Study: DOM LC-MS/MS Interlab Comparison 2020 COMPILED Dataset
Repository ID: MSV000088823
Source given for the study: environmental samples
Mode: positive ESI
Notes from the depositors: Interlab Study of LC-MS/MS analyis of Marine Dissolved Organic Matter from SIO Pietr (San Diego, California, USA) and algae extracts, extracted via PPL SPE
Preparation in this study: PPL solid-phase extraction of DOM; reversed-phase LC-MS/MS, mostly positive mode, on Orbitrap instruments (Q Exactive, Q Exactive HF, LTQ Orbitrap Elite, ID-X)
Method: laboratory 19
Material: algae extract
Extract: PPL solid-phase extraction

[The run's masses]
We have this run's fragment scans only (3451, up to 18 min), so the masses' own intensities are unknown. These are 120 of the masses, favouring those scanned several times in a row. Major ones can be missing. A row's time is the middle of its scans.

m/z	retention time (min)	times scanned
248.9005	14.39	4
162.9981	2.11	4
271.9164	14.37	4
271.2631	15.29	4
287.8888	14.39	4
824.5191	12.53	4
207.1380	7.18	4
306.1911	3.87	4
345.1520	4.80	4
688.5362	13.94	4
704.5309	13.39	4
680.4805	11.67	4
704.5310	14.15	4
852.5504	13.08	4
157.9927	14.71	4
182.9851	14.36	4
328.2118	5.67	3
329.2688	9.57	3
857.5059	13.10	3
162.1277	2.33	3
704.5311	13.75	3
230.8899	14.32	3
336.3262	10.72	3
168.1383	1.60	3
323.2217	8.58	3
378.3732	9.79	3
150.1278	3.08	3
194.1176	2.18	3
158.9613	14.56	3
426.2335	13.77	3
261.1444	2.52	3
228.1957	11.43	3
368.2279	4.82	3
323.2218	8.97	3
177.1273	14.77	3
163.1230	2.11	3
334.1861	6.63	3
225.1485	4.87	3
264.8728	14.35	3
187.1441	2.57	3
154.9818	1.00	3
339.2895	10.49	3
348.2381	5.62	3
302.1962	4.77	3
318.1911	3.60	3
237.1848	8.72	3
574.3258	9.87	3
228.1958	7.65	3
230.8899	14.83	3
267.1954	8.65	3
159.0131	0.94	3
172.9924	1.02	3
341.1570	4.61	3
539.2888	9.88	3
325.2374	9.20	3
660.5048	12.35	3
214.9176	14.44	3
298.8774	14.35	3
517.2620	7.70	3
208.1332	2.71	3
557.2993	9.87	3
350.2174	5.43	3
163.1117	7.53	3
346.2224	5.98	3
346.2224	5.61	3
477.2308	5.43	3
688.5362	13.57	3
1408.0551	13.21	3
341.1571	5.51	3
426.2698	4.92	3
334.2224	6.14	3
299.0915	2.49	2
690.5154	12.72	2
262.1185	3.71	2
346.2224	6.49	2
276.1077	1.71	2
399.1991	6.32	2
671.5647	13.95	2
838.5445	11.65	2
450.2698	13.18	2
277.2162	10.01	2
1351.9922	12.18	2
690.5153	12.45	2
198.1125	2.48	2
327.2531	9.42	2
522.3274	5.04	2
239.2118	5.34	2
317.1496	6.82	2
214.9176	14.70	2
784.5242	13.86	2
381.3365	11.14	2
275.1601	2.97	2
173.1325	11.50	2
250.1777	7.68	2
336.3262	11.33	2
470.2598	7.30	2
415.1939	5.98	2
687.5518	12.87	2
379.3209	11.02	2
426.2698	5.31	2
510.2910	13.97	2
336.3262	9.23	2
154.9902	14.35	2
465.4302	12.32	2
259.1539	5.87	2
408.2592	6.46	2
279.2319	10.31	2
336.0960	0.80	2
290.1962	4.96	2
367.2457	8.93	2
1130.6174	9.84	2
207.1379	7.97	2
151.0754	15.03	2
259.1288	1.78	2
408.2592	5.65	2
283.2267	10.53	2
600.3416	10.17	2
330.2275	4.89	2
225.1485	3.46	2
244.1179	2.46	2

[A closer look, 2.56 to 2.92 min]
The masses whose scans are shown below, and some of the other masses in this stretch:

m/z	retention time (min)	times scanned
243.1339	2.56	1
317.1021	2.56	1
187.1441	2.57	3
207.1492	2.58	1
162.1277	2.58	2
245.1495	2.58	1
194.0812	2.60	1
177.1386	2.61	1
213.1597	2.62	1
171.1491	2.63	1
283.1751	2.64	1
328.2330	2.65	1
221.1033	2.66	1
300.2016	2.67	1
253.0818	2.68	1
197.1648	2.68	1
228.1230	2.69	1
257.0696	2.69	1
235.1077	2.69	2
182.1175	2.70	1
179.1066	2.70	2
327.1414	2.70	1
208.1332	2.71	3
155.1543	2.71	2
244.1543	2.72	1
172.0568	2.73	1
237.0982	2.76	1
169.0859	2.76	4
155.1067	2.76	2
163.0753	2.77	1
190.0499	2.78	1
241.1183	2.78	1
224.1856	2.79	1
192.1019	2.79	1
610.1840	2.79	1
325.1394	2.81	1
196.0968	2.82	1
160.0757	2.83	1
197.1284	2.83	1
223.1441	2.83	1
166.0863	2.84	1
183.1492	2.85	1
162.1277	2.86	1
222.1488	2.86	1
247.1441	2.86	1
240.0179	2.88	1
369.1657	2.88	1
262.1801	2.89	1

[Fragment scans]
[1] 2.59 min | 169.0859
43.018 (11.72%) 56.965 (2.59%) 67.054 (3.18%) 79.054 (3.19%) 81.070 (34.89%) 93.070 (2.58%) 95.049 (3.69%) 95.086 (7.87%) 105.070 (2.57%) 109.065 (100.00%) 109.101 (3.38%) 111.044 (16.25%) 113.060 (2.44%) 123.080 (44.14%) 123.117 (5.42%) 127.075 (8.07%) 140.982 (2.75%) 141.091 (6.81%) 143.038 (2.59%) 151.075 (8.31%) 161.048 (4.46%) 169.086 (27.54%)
The ion is C9H13O3+.
Fragment ions: 43.018 C2H3O+; 81.070 C6H9+ (C3H4O3 lost); 95.086 C7H11+ (C2H2O3 lost); 109.065 C7H9O+ (C2H4O2 lost); 111.044 C6H7O2+ (C3H6O lost); 127.075 C7H11O2+ (C2H2O lost); 141.091 C8H13O2+ (CO lost); 151.075 C9H11O2+ (H2O lost); 169.086 C9H13O3+ (precursor)

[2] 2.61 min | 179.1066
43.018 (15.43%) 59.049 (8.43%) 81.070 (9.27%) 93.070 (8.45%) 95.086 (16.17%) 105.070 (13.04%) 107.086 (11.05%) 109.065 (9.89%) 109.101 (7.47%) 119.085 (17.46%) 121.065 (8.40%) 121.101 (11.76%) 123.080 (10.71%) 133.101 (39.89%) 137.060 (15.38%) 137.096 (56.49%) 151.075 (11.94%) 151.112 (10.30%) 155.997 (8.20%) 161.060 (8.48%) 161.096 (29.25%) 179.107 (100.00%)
The ion is C11H15O2+. Likely class: Organooxygen compounds.
Fragment ions: 43.018 C2H3O+; 59.049 C3H7O+; 81.070 C6H9+ (C5H6O2 lost); 93.070 C7H9+ (C4H6O2 lost); 95.086 C7H11+ (C4H4O2 lost); 105.070 C8H9+ (C3H6O2 lost); 107.086 C8H11+ (C3H4O2 lost); 109.065 C7H9O+ (C4H6O lost); 109.101 C8H13+ (C3H2O2 lost); 119.085 C9H11+ (C2H4O2 lost); 121.065 C8H9O+ (C3H6O lost); 133.101 C10H13+ (CH2O2 lost); 137.060 C8H9O2+ (C3H6 lost); 151.075 C9H11O2+ (C2H4 lost); 151.112 C10H15O+ (CO lost); 161.096 C11H13O+ (H2O lost); 179.107 C11H15O2+ (precursor)

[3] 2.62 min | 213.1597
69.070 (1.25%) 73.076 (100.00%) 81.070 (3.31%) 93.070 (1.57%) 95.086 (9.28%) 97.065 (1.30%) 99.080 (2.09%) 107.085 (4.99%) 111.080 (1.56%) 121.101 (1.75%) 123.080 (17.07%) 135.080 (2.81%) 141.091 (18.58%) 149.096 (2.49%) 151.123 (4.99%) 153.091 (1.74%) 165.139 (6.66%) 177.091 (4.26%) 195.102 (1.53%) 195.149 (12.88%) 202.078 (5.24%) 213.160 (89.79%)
The ion is C11H21N2O2+.
Fragment ions: 73.076 C3H9N2+; 95.086 C7H11+; 107.085 C8H11+; 141.091 C8H13O2+ (C3H8N2 lost); 151.123 C9H15N2+ (C2H6O2 lost); 165.139 C10H17N2+ (CH4O2 lost); 195.149 C11H19N2O+ (H2O lost); 213.160 C11H21N2O2+ (precursor)

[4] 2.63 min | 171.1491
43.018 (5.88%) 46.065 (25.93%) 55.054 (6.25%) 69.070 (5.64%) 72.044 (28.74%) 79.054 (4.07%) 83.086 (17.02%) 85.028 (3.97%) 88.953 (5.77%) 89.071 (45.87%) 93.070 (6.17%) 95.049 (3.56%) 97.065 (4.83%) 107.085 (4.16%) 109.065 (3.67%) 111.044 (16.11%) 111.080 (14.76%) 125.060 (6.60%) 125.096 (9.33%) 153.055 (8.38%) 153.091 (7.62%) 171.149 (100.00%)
C9H19N2O+; most likely C9H18N2O as [M+H]+. No structure assigned.
Chance of each structure for C9H18N2O [M+H]+: 3-Cyclohexyl-1,1-dimethylurea, CN(C)C(=O)NC1CCCCC1, p=0.38; something else, p=0.62
Fragment ions: 43.018 C2H3O+; 46.065 C2H8N+; 55.054 C4H7+; 69.070 C5H9+; 72.044 C3H6NO+ (C6H13N lost); 79.054 C6H7+; 83.086 C6H11+ (C3H8N2O lost); 89.071 C3H9N2O+ (C6H10 lost); 93.070 C7H9+; 97.065 C6H9O+ (C3H10N2 lost); 107.085 C8H11+; 111.080 C7H11O+ (C2H8N2 lost); 171.149 C9H19N2O+ (precursor)

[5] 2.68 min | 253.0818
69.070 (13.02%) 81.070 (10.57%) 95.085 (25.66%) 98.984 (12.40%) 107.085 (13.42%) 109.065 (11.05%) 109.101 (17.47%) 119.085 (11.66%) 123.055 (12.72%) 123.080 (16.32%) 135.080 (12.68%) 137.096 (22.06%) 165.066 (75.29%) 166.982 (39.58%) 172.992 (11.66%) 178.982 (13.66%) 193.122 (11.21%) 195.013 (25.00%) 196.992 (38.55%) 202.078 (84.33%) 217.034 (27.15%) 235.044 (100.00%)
The ion is C11H13N2O5+. This scan alone may not settle the call.

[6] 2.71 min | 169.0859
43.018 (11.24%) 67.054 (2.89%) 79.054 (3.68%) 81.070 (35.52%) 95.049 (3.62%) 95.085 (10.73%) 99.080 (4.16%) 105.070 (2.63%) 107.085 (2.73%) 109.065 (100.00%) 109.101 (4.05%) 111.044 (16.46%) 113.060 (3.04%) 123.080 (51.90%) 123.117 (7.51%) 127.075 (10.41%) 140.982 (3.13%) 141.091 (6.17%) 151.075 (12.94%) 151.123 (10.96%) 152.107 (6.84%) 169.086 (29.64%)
The ion is C9H13O3+.
Fragment ions: 43.018 C2H3O+; 81.070 C6H9+ (C3H4O3 lost); 95.085 C7H11+ (C2H2O3 lost); 99.080 C6H11O+ (C3H2O2 lost); 109.065 C7H9O+ (C2H4O2 lost); 111.044 C6H7O2+ (C3H6O lost); 127.075 C7H11O2+ (C2H2O lost); 141.091 C8H13O2+ (CO lost); 151.075 C9H11O2+ (H2O lost); 169.086 C9H13O3+ (precursor)

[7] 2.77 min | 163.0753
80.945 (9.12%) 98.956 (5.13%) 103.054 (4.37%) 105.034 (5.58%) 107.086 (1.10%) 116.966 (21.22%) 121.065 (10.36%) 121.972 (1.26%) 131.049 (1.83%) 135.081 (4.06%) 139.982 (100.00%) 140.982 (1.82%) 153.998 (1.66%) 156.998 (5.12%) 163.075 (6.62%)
The ion is C10H11O2+. This scan alone may not settle the call. Much of the strong signal is not assigned to this ion.

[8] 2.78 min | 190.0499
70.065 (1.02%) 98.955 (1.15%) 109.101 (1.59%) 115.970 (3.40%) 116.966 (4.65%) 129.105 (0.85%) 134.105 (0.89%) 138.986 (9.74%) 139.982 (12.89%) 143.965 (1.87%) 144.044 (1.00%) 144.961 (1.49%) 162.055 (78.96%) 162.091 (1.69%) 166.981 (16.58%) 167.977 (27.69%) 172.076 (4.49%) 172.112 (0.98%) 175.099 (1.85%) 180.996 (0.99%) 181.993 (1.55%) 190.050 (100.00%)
[M+H]+ of C10H7NO3, probably Kynurenic acid, O=C(O)c1cc(=O)c2ccccc2[nH]1. Likely class: Quinolines and derivatives.
Chance of each structure for C10H7NO3 [M+H]+: Kynurenic acid, O=C(O)c1cc(=O)c2ccccc2[nH]1, p=0.74; something else, p=0.26
Fragment ions: 162.055 C9H8NO2+ (CO lost); 190.050 C10H8NO3+ (precursor)

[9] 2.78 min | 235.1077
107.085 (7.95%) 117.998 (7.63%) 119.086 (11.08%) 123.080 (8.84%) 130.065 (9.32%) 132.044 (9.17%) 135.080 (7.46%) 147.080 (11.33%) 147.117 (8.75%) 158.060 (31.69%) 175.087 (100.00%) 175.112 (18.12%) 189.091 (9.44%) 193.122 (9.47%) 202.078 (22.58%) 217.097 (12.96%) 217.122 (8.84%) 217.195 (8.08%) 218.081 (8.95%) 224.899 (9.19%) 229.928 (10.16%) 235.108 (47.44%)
C12H15N2O3+; most likely C12H14N2O3 as [M+H]+. No structure assigned.
Fragment ions: 107.085 C8H11+; 119.086 C9H11+; 130.065 C9H8N+; 132.044 C8H6NO+; 135.080 C9H11O+; 147.080 C10H11O+ (C2H4N2O2 lost); 147.117 C11H15+ (CN2O3 lost); 158.060 C10H8NO+ (C2H7NO2 lost); 175.087 C10H11N2O+ (C2H4O2 lost); 217.097 C12H13N2O2+ (H2O lost); 218.081 C12H12NO3+ (NH3 lost); 235.108 C12H15N2O3+ (precursor)

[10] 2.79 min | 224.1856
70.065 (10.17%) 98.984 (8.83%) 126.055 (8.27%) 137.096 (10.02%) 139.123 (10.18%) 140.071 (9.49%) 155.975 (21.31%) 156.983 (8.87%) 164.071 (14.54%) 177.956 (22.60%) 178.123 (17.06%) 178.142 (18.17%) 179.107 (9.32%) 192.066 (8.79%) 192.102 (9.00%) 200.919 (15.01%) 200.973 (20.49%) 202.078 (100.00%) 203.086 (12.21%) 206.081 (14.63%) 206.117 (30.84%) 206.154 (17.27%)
Small ions: 139.123 C8H15N2+.

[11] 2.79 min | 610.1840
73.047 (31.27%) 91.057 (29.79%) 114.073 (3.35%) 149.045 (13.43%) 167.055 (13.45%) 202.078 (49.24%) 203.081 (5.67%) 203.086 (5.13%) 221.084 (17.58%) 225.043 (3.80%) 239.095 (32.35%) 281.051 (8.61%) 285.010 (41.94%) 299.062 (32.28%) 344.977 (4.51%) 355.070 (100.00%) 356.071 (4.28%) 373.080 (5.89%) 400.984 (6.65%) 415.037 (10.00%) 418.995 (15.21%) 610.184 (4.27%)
Reads as siloxane background ion.

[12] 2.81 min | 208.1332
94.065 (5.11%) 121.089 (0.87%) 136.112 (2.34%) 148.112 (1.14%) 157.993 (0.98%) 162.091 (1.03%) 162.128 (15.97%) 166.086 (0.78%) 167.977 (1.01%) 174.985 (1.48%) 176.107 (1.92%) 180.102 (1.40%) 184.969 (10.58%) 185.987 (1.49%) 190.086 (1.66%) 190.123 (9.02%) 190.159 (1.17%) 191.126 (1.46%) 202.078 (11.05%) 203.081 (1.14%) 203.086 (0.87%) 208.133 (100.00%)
The ion is C12H18NO2+.
Fragment ions: 94.065 C6H8N+; 136.112 C9H14N+ (C3H4O2 lost); 148.112 C10H14N+ (C2H4O2 lost); 162.091 C10H12NO+ (C2H6O lost); 162.128 C11H16N+ (CH2O2 lost); 166.086 C9H12NO2+ (C3H6 lost); 176.107 C11H14NO+ (CH4O lost); 180.102 C10H14NO2+ (C2H4 lost); 190.123 C12H16NO+ (H2O lost); 208.133 C12H18NO2+ (precursor)

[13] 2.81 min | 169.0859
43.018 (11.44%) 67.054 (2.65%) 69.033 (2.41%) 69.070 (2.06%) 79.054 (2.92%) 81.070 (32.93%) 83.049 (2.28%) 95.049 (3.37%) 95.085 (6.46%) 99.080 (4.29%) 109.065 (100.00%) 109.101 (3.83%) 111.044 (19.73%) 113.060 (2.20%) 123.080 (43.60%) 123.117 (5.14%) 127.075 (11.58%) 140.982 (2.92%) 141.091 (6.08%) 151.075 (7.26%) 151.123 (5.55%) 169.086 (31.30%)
The ion is C9H13O3+.
Fragment ions: 43.018 C2H3O+; 81.070 C6H9+ (C3H4O3 lost); 95.085 C7H11+ (C2H2O3 lost); 99.080 C6H11O+ (C3H2O2 lost); 109.065 C7H9O+ (C2H4O2 lost); 111.044 C6H7O2+ (C3H6O lost); 127.075 C7H11O2+ (C2H2O lost); 141.091 C8H13O2+ (CO lost); 151.075 C9H11O2+ (H2O lost); 169.086 C9H13O3+ (precursor)

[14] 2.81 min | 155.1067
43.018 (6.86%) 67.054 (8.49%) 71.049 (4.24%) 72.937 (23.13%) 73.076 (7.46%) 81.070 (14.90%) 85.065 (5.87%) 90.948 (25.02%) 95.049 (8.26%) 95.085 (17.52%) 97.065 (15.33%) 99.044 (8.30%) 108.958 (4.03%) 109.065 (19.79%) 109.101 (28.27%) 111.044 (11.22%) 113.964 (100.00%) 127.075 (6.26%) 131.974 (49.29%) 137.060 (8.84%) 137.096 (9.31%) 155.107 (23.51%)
C9H15O2+; most likely C9H14O2 as [M+H]+. No structure assigned.

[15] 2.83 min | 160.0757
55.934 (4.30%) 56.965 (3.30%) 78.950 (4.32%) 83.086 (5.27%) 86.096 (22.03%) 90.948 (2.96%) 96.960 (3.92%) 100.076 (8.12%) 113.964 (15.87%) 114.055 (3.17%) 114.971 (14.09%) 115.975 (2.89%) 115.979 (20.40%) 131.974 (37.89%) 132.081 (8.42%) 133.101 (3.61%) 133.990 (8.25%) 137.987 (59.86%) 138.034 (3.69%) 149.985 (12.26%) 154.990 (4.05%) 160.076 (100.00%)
The ion is C10H10NO+. Possibly formed in the source. Much of the strong signal is not assigned to this ion.

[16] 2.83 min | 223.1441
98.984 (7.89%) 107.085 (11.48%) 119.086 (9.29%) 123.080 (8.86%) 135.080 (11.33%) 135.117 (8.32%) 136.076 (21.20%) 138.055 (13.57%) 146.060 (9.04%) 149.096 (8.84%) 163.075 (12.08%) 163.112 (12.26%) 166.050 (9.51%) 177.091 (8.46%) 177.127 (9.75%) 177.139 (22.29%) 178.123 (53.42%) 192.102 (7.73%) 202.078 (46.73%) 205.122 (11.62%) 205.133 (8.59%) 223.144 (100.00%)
Mass differences fit H2O to 205.133, CH5N to 192.102, CH3NO to 178.123, CH2O2 to 177.139. Small ions: 163.112 C11H15O+, 149.096 C10H13O+, 138.055 C7H8NO2+, 136.076 C8H10NO+, 135.117 C10H15+, 135.080 C9H11O+, 119.086 C9H11+, 107.085 C8H11+. Often a marker: 136.076 (tyrosine immonium); isomers are possible.

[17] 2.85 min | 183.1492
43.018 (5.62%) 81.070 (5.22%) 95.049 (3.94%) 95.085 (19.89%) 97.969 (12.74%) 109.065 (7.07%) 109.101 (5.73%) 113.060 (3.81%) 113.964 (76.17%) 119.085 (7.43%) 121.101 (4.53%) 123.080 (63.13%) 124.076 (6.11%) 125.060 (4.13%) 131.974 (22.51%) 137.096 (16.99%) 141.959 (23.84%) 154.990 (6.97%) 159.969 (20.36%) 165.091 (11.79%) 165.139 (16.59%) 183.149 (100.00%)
Ion formula probably C10H19N2O+. This scan alone may not settle the call.

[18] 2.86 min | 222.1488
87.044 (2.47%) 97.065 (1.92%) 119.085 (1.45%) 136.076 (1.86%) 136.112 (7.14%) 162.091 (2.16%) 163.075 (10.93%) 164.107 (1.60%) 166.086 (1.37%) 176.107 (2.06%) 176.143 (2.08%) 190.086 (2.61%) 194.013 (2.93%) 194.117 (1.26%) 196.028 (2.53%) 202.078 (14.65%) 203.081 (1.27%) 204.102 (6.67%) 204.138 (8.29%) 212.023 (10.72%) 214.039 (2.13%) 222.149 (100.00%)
Ion formula probably C13H20NO2+.

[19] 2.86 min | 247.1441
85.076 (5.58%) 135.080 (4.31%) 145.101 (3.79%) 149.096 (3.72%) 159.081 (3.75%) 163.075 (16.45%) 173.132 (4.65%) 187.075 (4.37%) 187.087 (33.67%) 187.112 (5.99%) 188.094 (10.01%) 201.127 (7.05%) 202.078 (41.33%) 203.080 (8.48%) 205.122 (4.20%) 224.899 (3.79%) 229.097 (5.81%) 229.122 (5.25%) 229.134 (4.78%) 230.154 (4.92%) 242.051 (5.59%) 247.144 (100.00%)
The ion is C14H19N2O2+. This scan alone may not settle the call.
Fragment ions: 85.076 C4H9N2+; 135.080 C9H11O+; 145.101 C11H13+; 149.096 C10H13O+ (C4H6N2O lost); 159.081 C11H11O+ (C3H8N2O lost); 163.075 C10H11O2+ (C4H8N2 lost); 173.132 C13H17+ (CH2N2O2 lost); 187.075 C12H11O2+ (C2H8N2 lost); 187.087 C11H11N2O+ (C3H8O lost); 187.112 C13H15O+ (CH4N2O lost); 188.094 C11H12N2O+•; 205.122 C13H17O2+ (CH2N2 lost); 229.134 C14H17N2O+ (H2O lost); 247.144 C14H19N2O2+ (precursor)

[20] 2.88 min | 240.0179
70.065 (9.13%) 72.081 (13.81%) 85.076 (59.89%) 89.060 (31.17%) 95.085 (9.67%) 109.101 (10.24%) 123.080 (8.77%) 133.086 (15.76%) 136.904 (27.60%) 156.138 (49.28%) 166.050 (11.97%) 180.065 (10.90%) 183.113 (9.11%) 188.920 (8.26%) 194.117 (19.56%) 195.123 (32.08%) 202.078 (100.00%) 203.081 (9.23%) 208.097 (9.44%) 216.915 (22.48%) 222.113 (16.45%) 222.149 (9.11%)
Small ions: 89.060 C4H9O2+, 72.081 C4H10N+, 70.065 C4H8N+. Often a marker: 89.060 (polyethylene glycol unit); isomers are possible.

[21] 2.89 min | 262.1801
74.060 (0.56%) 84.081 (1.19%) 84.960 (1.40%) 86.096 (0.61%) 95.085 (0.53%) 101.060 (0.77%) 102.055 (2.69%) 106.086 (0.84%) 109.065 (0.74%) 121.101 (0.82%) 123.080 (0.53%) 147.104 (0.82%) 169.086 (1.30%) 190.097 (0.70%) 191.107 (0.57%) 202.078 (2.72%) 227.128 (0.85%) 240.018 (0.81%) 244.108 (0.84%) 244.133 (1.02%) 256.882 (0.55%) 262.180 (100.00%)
Ion formula probably C16H24NO2+. This scan alone may not settle the call.
Fragment ions: 74.060 C3H8NO+; 84.081 C5H10N+; 86.096 C5H12N+; 95.085 C7H11+; 101.060 C5H9O2+; 102.055 C4H8NO2+; 106.086 C4H12NO2+; 109.065 C7H9O+; 147.104 C10H13N+•; 191.107 C12H15O2+ (C4H9N lost); 262.180 C16H24NO2+ (precursor)

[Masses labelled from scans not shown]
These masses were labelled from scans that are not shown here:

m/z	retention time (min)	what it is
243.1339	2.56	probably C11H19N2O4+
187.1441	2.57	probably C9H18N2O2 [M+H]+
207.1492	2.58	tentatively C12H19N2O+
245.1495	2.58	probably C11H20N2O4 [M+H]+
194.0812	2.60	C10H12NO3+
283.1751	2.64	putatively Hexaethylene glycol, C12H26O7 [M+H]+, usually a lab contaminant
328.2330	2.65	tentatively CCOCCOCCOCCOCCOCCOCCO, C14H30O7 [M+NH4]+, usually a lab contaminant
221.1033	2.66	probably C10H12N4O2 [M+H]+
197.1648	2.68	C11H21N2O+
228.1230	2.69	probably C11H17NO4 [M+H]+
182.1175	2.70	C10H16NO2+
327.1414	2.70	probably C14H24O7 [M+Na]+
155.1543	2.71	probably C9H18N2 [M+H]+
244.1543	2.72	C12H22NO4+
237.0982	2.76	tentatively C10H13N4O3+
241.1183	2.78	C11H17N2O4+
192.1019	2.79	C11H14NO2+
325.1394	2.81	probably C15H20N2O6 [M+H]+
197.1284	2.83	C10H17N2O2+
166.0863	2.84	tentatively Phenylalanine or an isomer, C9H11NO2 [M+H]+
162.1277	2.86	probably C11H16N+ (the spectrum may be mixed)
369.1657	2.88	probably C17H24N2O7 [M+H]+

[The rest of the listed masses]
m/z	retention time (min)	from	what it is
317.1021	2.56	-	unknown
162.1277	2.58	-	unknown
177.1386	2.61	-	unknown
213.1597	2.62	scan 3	C11H21N2O2+
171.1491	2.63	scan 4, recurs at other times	probably C9H18N2O [M+H]+ (perhaps background, or a peak's tail)
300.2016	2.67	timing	probably [M+NH4]+ of the molecule that gives 283.1751 (putatively Hexaethylene glycol), usually a lab contaminant
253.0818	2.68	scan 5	probably C11H13N2O5+
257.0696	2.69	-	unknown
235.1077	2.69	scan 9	probably C12H14N2O3 [M+H]+
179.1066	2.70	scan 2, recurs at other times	C11H15O2+ (perhaps background, or a peak's tail)
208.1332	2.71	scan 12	C12H18NO2+
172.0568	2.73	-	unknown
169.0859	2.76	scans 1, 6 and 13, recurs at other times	C9H13O3+ (perhaps background, or a peak's tail)
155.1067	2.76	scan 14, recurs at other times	probably C9H14O2 [M+H]+ (perhaps background, or a peak's tail)
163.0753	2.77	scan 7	probably C10H11O2+ (the spectrum may be mixed)
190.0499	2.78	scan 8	likely Kynurenic acid, C10H7NO3 [M+H]+
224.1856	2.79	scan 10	unknown
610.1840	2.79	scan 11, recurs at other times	probably a siloxane background ion (perhaps background, or a peak's tail)
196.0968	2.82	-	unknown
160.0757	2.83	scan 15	probably C10H10NO+ (the spectrum may be mixed)
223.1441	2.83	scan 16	unknown
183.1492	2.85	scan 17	tentatively C10H19N2O+
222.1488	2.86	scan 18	tentatively C13H20NO2+
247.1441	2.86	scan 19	probably C14H19N2O2+
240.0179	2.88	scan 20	unknown
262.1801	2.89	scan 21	tentatively C16H24NO2+

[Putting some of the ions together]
- At 2.64 min, 2 masses probably come from one molecule, putatively Hexaethylene glycol (C12H26O7), usually a lab contaminant: 283.1751 [M+H]+ and 300.2016 [M+NH4]+.